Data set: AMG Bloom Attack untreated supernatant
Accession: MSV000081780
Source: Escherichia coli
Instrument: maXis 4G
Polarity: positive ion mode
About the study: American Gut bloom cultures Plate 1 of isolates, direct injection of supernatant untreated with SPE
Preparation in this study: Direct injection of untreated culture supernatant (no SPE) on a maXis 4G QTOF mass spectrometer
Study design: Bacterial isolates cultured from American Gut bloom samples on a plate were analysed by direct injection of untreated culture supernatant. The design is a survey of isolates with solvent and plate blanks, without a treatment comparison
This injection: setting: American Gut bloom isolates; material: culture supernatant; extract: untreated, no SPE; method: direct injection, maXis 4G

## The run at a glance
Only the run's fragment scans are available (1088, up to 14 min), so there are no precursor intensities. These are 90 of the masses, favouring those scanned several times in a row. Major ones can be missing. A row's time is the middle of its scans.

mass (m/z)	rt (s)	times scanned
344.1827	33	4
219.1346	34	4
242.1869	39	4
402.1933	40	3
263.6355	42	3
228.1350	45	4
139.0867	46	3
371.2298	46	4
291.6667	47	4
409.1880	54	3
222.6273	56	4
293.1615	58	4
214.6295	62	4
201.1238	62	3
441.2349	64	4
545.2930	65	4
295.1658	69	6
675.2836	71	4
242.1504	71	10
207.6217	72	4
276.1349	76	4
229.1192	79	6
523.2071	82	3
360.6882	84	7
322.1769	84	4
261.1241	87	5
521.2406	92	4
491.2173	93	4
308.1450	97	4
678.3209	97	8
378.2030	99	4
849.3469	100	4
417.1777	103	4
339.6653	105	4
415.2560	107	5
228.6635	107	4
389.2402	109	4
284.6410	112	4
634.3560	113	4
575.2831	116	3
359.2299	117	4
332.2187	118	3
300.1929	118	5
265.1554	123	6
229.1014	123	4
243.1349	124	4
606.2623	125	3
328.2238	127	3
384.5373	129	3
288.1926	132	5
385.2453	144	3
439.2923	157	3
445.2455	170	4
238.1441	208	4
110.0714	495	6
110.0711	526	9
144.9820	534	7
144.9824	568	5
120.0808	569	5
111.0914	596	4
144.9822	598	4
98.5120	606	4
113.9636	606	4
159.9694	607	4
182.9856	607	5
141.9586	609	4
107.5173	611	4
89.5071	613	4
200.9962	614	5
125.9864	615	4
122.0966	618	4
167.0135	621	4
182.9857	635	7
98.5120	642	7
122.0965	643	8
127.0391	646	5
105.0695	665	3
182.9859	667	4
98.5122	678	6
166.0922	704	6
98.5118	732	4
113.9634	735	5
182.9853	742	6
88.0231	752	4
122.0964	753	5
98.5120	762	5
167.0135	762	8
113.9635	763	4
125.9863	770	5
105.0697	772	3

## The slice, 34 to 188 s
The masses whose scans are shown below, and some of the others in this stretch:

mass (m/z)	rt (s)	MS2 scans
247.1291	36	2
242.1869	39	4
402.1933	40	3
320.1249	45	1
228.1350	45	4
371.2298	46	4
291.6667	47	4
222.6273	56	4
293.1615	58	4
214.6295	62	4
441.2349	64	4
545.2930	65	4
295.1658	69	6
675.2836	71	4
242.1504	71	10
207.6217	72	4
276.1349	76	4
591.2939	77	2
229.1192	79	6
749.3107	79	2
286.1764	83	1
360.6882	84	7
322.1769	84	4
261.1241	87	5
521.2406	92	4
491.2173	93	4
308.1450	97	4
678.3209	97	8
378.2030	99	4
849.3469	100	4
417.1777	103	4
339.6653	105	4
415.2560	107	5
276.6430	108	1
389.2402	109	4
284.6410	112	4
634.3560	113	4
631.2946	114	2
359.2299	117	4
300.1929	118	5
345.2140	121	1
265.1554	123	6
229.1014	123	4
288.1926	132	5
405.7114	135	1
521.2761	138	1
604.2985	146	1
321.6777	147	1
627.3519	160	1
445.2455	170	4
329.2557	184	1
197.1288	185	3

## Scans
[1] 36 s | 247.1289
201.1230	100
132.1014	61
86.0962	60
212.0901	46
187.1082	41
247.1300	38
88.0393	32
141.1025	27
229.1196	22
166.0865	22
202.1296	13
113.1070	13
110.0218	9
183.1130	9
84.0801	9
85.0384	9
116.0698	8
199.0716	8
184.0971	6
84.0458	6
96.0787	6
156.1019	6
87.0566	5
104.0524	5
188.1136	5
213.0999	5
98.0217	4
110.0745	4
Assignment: Ion C10H19N2O5+, likely [M+H]+ of C10H18N2O5; structure open.
Peak formulas, by exact mass: 84.0801: C5H10N+ | 86.0962: C5H12N+ | 88.0393: C3H6NO2+ | 113.1070: C6H13N2+ | 116.0698: C5H10NO2+ | 132.1014: C6H14NO2+ | 141.1025: C7H13N2O+ | 156.1019: C8H14NO2+ | 166.0865: C9H12NO2+ | 183.1130: C9H15N2O2+ | 184.0971: C9H14NO3+ | 187.1082: C8H15N2O3+ | 199.0716: C8H11N2O4+ | 201.1230: C9H17N2O3+ | 229.1196: C10H17N2O4+ | 247.1300: precursor

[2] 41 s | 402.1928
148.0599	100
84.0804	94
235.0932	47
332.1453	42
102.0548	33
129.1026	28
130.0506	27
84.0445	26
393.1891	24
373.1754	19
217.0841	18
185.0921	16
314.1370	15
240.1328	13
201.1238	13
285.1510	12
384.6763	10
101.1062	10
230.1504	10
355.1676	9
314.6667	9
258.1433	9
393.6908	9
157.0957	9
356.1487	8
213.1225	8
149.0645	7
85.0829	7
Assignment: By mass alone: 130.0506 C5H8NO3+, 129.1026 C6H13N2O+, 102.0548 C4H8NO2+, 84.0804 C5H10N+, 84.0445 C4H6NO+. Commonly read as 84.0804 (lysine or pipecolate immonium), 84.0445 (glutamate or glutamine fragment), though other structures fit.

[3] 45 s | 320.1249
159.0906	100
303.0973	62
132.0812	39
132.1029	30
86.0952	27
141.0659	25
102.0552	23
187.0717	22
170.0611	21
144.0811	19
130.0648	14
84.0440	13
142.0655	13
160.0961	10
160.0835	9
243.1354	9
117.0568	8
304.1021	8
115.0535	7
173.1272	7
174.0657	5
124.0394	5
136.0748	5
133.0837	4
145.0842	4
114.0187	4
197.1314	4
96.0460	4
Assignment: The ion is C15H18N3O5+. Likely class: Carboxylic acids and derivatives.
Peak formulas, by exact mass: 84.0440: C4H6NO+ | 102.0552: C4H8NO2+ | 115.0535: C9H7+ | 124.0394: C6H6NO2+ | 130.0648: C9H8N+ | 132.0812: C9H10N+ | 136.0748: C8H10NO+ | 141.0659: C6H9N2O2+ | 142.0655: C10H8N+ | 144.0811: C10H10N+ | 170.0611: C11H8NO+ | 174.0657: C9H8N3O+ | 187.0717: C7H11N2O4+ | 303.0973: C15H15N2O5+

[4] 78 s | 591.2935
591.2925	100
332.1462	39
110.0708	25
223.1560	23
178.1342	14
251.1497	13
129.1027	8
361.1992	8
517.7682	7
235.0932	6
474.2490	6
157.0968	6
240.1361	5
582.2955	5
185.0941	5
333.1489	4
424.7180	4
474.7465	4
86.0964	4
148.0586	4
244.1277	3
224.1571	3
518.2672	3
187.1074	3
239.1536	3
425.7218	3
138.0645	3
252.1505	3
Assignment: By mass alone: 129.1027 C6H13N2O+, 110.0708 C5H8N3+, 86.0964 C5H12N+. Commonly read as 110.0708 (histidine immonium), though other structures fit.

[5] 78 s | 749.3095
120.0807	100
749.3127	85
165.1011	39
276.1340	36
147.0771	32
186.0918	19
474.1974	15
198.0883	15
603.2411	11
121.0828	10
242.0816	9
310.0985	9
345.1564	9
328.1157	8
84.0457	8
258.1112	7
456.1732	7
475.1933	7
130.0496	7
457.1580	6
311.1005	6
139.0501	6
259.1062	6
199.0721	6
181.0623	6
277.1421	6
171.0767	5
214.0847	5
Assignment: Ion C32H45N8O13+, likely [M+H]+ of C32H44N8O13; structure open.
Peak formulas, by exact mass: 120.0807: C8H10N+ | 130.0496: C5H8NO3+ | 139.0501: C6H7N2O2+ | 147.0771: C5H11N2O3+ | 165.1011: C7H11N5+• | 171.0767: C7H11N2O3+ | 186.0918: C12H12NO+ | 198.0883: C8H12N3O3+ | 242.0816: C14H12NO3+ | 276.1340: C14H18N3O3+ | 749.3127: precursor
Chance of each structure: C=C(NC(=O)C(CCC(N)=O)NC(=O)C(N)Cc1ccccc1)C(=O)NC(CCC(=O)O)C(=O)NC(CCC(=O)O)C(=O)NC(CCC(N)=O)C(=O)O as [M+H]+ (in silico), p=0.16 | NC(=O)CCC(NC(=O)C(CCC(=O)O)NC(=O)C(CCC(=O)O)NC(=O)C(CO)NC(=O)C(CCC(N)=O)NC(=O)C(N)Cc1ccccc1)C(=O)O as [M+H-H2O]+, p=0.10 | not listed, p=0.74

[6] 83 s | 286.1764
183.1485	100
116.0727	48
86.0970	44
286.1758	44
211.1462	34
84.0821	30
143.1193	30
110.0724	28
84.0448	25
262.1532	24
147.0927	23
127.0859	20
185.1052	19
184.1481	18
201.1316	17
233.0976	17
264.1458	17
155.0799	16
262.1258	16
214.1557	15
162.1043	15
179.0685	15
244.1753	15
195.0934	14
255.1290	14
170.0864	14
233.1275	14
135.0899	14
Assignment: Tentative composition C13H24N3O4+. A better scan would help confirm this.

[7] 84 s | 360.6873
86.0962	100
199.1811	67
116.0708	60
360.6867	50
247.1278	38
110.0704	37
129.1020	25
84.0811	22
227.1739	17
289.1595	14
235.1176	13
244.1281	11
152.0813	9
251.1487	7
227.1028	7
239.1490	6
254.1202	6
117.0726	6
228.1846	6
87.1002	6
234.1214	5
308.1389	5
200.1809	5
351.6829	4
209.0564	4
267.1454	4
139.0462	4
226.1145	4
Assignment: By mass alone: 152.0813 C7H10N3O+, 116.0708 C5H10NO2+, 86.0962 C5H12N+, 84.0811 C5H10N+. Commonly read as 86.0962 (leucine or isoleucine immonium), 84.0811 (lysine or pipecolate immonium), though other structures fit.

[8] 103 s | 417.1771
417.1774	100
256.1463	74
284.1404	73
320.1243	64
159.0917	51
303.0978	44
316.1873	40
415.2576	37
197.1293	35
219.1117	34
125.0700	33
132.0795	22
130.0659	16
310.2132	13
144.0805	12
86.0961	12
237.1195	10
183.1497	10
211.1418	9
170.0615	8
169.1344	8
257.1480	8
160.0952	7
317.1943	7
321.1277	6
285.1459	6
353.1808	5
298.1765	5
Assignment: Likely O=C(O)CC(NC(=O)C(Cc1c[nH]c2ccccc12)NC(=O)C1CCCN1)C(=O)O or a close isomer (C20H24N4O6, [M+H]+).
Peak formulas, by exact mass: 86.0961: C5H12N+ | 125.0700: C6H9N2O+ | 130.0659: C9H8N+ | 144.0805: C10H10N+ | 159.0917: C10H11N2+ | 169.1344: C9H17N2O+ | 183.1497: C10H19N2O+ | 197.1293: C10H17N2O2+ | 219.1117: C12H15N2O2+ | 237.1195: C7H17N4O5+ | 256.1463: C17H20O2+• | 284.1404: C16H18N3O2+ | 303.0978: C15H15N2O5+ | 316.1873: C17H24N4O2+• | 320.1243: C15H18N3O5+ | 417.1774: precursor

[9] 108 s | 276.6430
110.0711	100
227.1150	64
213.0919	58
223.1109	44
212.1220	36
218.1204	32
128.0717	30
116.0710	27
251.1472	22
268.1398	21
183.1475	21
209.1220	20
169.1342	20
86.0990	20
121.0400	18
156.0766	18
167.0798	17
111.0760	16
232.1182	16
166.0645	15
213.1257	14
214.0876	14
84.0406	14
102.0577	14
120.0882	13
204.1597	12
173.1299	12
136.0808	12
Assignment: Unknown.

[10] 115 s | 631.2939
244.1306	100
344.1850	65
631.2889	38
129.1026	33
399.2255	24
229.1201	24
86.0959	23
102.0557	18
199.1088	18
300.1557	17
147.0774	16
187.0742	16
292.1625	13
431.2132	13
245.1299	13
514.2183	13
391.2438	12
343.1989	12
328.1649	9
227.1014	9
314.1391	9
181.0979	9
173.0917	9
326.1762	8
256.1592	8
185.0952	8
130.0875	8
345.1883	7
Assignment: Tentative composition C26H43N6O12+.
Peak formulas, by exact mass: 86.0959: C5H12N+ | 102.0557: C4H8NO2+ | 129.1026: C6H13N2O+ | 147.0774: C5H11N2O3+ | 173.0917: C7H13N2O3+ | 181.0979: C9H13N2O2+ | 185.0952: C13H13O+ | 199.1088: C9H15N2O3+ | 229.1201: C11H13N6+ | 245.1299: C14H17N2O2+ | 292.1625: C10H22N5O5+ | 300.1557: C13H22N3O5+ | 326.1762: C20H24NO3+ | 328.1649: C18H22N3O3+ | 631.2889: precursor

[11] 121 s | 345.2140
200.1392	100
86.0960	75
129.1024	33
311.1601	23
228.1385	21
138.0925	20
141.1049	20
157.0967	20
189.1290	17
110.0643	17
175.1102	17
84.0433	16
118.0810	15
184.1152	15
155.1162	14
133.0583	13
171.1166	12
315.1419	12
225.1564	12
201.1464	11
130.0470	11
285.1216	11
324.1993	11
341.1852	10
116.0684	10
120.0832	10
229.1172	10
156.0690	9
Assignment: Tentative composition C15H29N4O5+. This spectrum alone may not be enough to confirm it.
Peak formulas, by exact mass: 86.0960: C5H12N+ | 129.1024: C6H13N2O+ | 157.0967: C7H13N2O2+ | 171.1166: C13H15+ | 175.1102: C10H13N3+• | 200.1392: C9H18N3O2+ | 225.1564: C7H21N4O4+ | 228.1385: C13H16N4+• | 229.1172: C10H17N2O4+

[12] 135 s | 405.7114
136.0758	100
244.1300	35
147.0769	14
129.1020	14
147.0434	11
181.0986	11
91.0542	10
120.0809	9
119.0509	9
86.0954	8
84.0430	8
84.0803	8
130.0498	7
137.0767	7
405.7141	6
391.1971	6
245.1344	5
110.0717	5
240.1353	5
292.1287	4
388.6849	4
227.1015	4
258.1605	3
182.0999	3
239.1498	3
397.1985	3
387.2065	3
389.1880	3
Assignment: By mass alone: 130.0498 C5H8NO3+, 120.0809 C8H10N+, 91.0542 C7H7+, 86.0954 C5H12N+, 84.0803 C5H10N+.

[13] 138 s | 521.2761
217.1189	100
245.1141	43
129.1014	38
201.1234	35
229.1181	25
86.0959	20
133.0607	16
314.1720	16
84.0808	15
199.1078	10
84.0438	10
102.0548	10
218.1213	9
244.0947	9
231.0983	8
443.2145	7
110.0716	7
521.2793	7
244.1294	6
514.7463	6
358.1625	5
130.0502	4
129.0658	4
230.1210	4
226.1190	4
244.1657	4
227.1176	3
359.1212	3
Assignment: By mass alone: 102.0548 C4H8NO2+, 86.0959 C5H12N+, 84.0808 C5H10N+, 84.0438 C4H6NO+. Commonly read as 86.0959 (leucine or isoleucine immonium), though other structures fit.

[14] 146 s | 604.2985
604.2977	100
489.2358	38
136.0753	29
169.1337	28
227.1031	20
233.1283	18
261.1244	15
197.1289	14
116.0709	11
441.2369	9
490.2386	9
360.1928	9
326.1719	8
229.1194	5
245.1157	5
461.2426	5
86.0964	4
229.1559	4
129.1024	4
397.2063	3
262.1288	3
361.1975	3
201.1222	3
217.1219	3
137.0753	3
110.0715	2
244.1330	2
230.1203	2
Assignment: Likely beta-casochemotide-1, CC(C)C(NC(=O)C1CCCN1C(=O)C(N)Cc1ccc(O)cc1)C(=O)NC(CCC(=O)O)C(=O)N1CCCC1C(=O)O or a close isomer (C29H41N5O9, [M+H]+). Likely class: Polypeptides.
Peak formulas, by exact mass: 86.0964: C5H12N+ | 110.0715: C5H8N3+ | 116.0709: C5H10NO2+ | 129.1024: C6H13N2O+ | 136.0753: C8H10NO+ | 169.1337: C9H17N2O+ | 197.1289: C10H17N2O2+ | 217.1219: C14H17O2+ | 227.1031: C10H15N2O4+ | 229.1194: C10H17N2O4+ | 229.1559: C11H21N2O3+ | 233.1283: C13H17N2O2+ | 244.1330: C15H18NO2+ | 261.1244: C14H17N2O3+ | 326.1719: C15H24N3O5+ | 360.1928: C19H26N3O4+ | 397.2063: C18H29N4O6+ | 461.2426: C28H33N2O4+ | 489.2358: C24H33N4O7+ | 604.2977: precursor

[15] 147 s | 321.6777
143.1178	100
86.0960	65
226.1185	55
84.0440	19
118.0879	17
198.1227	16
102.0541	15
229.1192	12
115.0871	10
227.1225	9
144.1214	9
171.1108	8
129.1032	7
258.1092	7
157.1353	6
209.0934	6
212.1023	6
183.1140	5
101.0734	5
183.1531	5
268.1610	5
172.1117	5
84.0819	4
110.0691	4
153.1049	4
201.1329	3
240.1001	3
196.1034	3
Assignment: By mass alone: 115.0871 C5H11N2O+, 102.0541 C4H8NO2+, 86.0960 C5H12N+, 84.0440 C4H6NO+. Commonly read as 86.0960 (leucine or isoleucine immonium), 84.0440 (glutamate or glutamine fragment), though other structures fit.

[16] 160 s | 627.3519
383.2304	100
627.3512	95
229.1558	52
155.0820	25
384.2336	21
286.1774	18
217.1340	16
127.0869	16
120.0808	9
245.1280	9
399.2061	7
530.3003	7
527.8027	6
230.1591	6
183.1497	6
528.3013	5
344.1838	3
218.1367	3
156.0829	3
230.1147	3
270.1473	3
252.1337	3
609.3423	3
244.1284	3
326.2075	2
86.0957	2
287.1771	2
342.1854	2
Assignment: Likely Isoleucine, L-prolyl-phenylalanyl-prolylglycyl-prolyl-, CCC(C)C(NC(=O)C1CCCN1C(=O)CNC(=O)C1CCCN1C(=O)C(Cc1ccccc1)NC(=O)C1CCCN1)C(=O)O or a close isomer (C32H46N6O7, [M+H]+). Likely class: Polypeptides.
Peak formulas, by exact mass: 120.0808: C8H10N+ | 127.0869: C6H11N2O+ | 155.0820: C7H11N2O2+ | 183.1497: C10H19N2O+ | 217.1340: C13H17N2O+ | 229.1558: C11H21N2O3+ | 245.1280: C14H17N2O2+ | 627.3512: precursor

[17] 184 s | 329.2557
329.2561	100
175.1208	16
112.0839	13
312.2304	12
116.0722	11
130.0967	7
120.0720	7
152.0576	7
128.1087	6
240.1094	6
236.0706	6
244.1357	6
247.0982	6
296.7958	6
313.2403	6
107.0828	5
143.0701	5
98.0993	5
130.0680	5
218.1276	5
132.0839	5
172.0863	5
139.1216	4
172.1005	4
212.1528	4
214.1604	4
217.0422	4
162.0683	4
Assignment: The ion is C16H33N4O3+. A better scan would help confirm this.

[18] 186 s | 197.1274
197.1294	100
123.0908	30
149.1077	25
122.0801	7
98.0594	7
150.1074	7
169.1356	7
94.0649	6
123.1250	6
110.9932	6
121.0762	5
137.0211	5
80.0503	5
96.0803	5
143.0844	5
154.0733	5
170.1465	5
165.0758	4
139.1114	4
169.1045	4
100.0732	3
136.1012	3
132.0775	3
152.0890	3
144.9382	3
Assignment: Ion C10H17N2O2+, likely [M+H]+ of C10H16N2O2; structure open. A better scan would help confirm this.
Peak formulas, by exact mass: 80.0503: C5H6N+ | 94.0649: C6H8N+ | 96.0803: C6H10N+ | 98.0594: C5H8NO+ | 121.0762: C7H9N2+ | 123.0908: C7H11N2+ | 139.1114: C9H15O+ | 149.1077: C9H13N2+ | 154.0733: C7H10N2O2+• | 197.1294: precursor

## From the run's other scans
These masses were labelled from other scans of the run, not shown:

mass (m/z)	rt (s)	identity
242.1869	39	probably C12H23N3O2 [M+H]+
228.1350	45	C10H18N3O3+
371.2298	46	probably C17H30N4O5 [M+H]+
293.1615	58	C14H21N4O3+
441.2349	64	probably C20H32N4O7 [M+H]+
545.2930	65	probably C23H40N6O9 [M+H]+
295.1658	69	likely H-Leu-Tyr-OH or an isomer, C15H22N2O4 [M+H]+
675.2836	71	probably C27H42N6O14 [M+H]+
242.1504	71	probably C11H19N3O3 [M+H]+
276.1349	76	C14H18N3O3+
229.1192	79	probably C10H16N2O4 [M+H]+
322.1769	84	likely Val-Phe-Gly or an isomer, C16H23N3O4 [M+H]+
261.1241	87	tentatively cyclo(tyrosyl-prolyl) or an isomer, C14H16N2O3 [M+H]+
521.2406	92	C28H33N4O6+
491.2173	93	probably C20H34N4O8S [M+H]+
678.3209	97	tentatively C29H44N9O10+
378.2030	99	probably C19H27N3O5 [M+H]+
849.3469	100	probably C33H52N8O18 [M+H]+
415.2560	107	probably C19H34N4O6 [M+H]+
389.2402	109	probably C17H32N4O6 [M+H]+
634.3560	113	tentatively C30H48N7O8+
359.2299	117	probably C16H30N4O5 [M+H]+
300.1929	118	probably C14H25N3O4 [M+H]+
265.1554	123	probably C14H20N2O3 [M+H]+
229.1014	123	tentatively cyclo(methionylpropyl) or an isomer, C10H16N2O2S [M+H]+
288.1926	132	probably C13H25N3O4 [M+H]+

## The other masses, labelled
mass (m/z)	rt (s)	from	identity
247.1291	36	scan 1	probably C10H18N2O5 [M+H]+
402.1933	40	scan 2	unknown
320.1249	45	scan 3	C15H18N3O5+
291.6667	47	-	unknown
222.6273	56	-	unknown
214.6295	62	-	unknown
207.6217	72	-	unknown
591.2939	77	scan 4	unknown
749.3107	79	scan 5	probably C32H44N8O13 [M+H]+
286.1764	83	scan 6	tentatively C13H24N3O4+
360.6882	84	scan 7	unknown
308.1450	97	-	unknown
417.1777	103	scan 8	likely O=C(O)CC(NC(=O)C(Cc1c[nH]c2ccccc12)NC(=O)C1CCCN1)C(=O)O or an isomer, C20H24N4O6 [M+H]+
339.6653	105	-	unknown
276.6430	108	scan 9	unknown
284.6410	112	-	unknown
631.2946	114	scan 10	tentatively C26H43N6O12+
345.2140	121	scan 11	tentatively C15H29N4O5+
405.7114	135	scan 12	unknown
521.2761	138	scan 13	unknown
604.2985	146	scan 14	likely beta-casochemotide-1 or an isomer, C29H41N5O9 [M+H]+
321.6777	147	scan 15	unknown
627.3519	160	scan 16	likely Isoleucine, L-prolyl-phenylalanyl-prolylglycyl-prolyl- or an isomer, C32H46N6O7 [M+H]+
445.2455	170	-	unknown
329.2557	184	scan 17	probably C16H33N4O3+
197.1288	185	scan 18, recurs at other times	probably C10H16N2O2 [M+H]+ (perhaps background, or a peak's tail)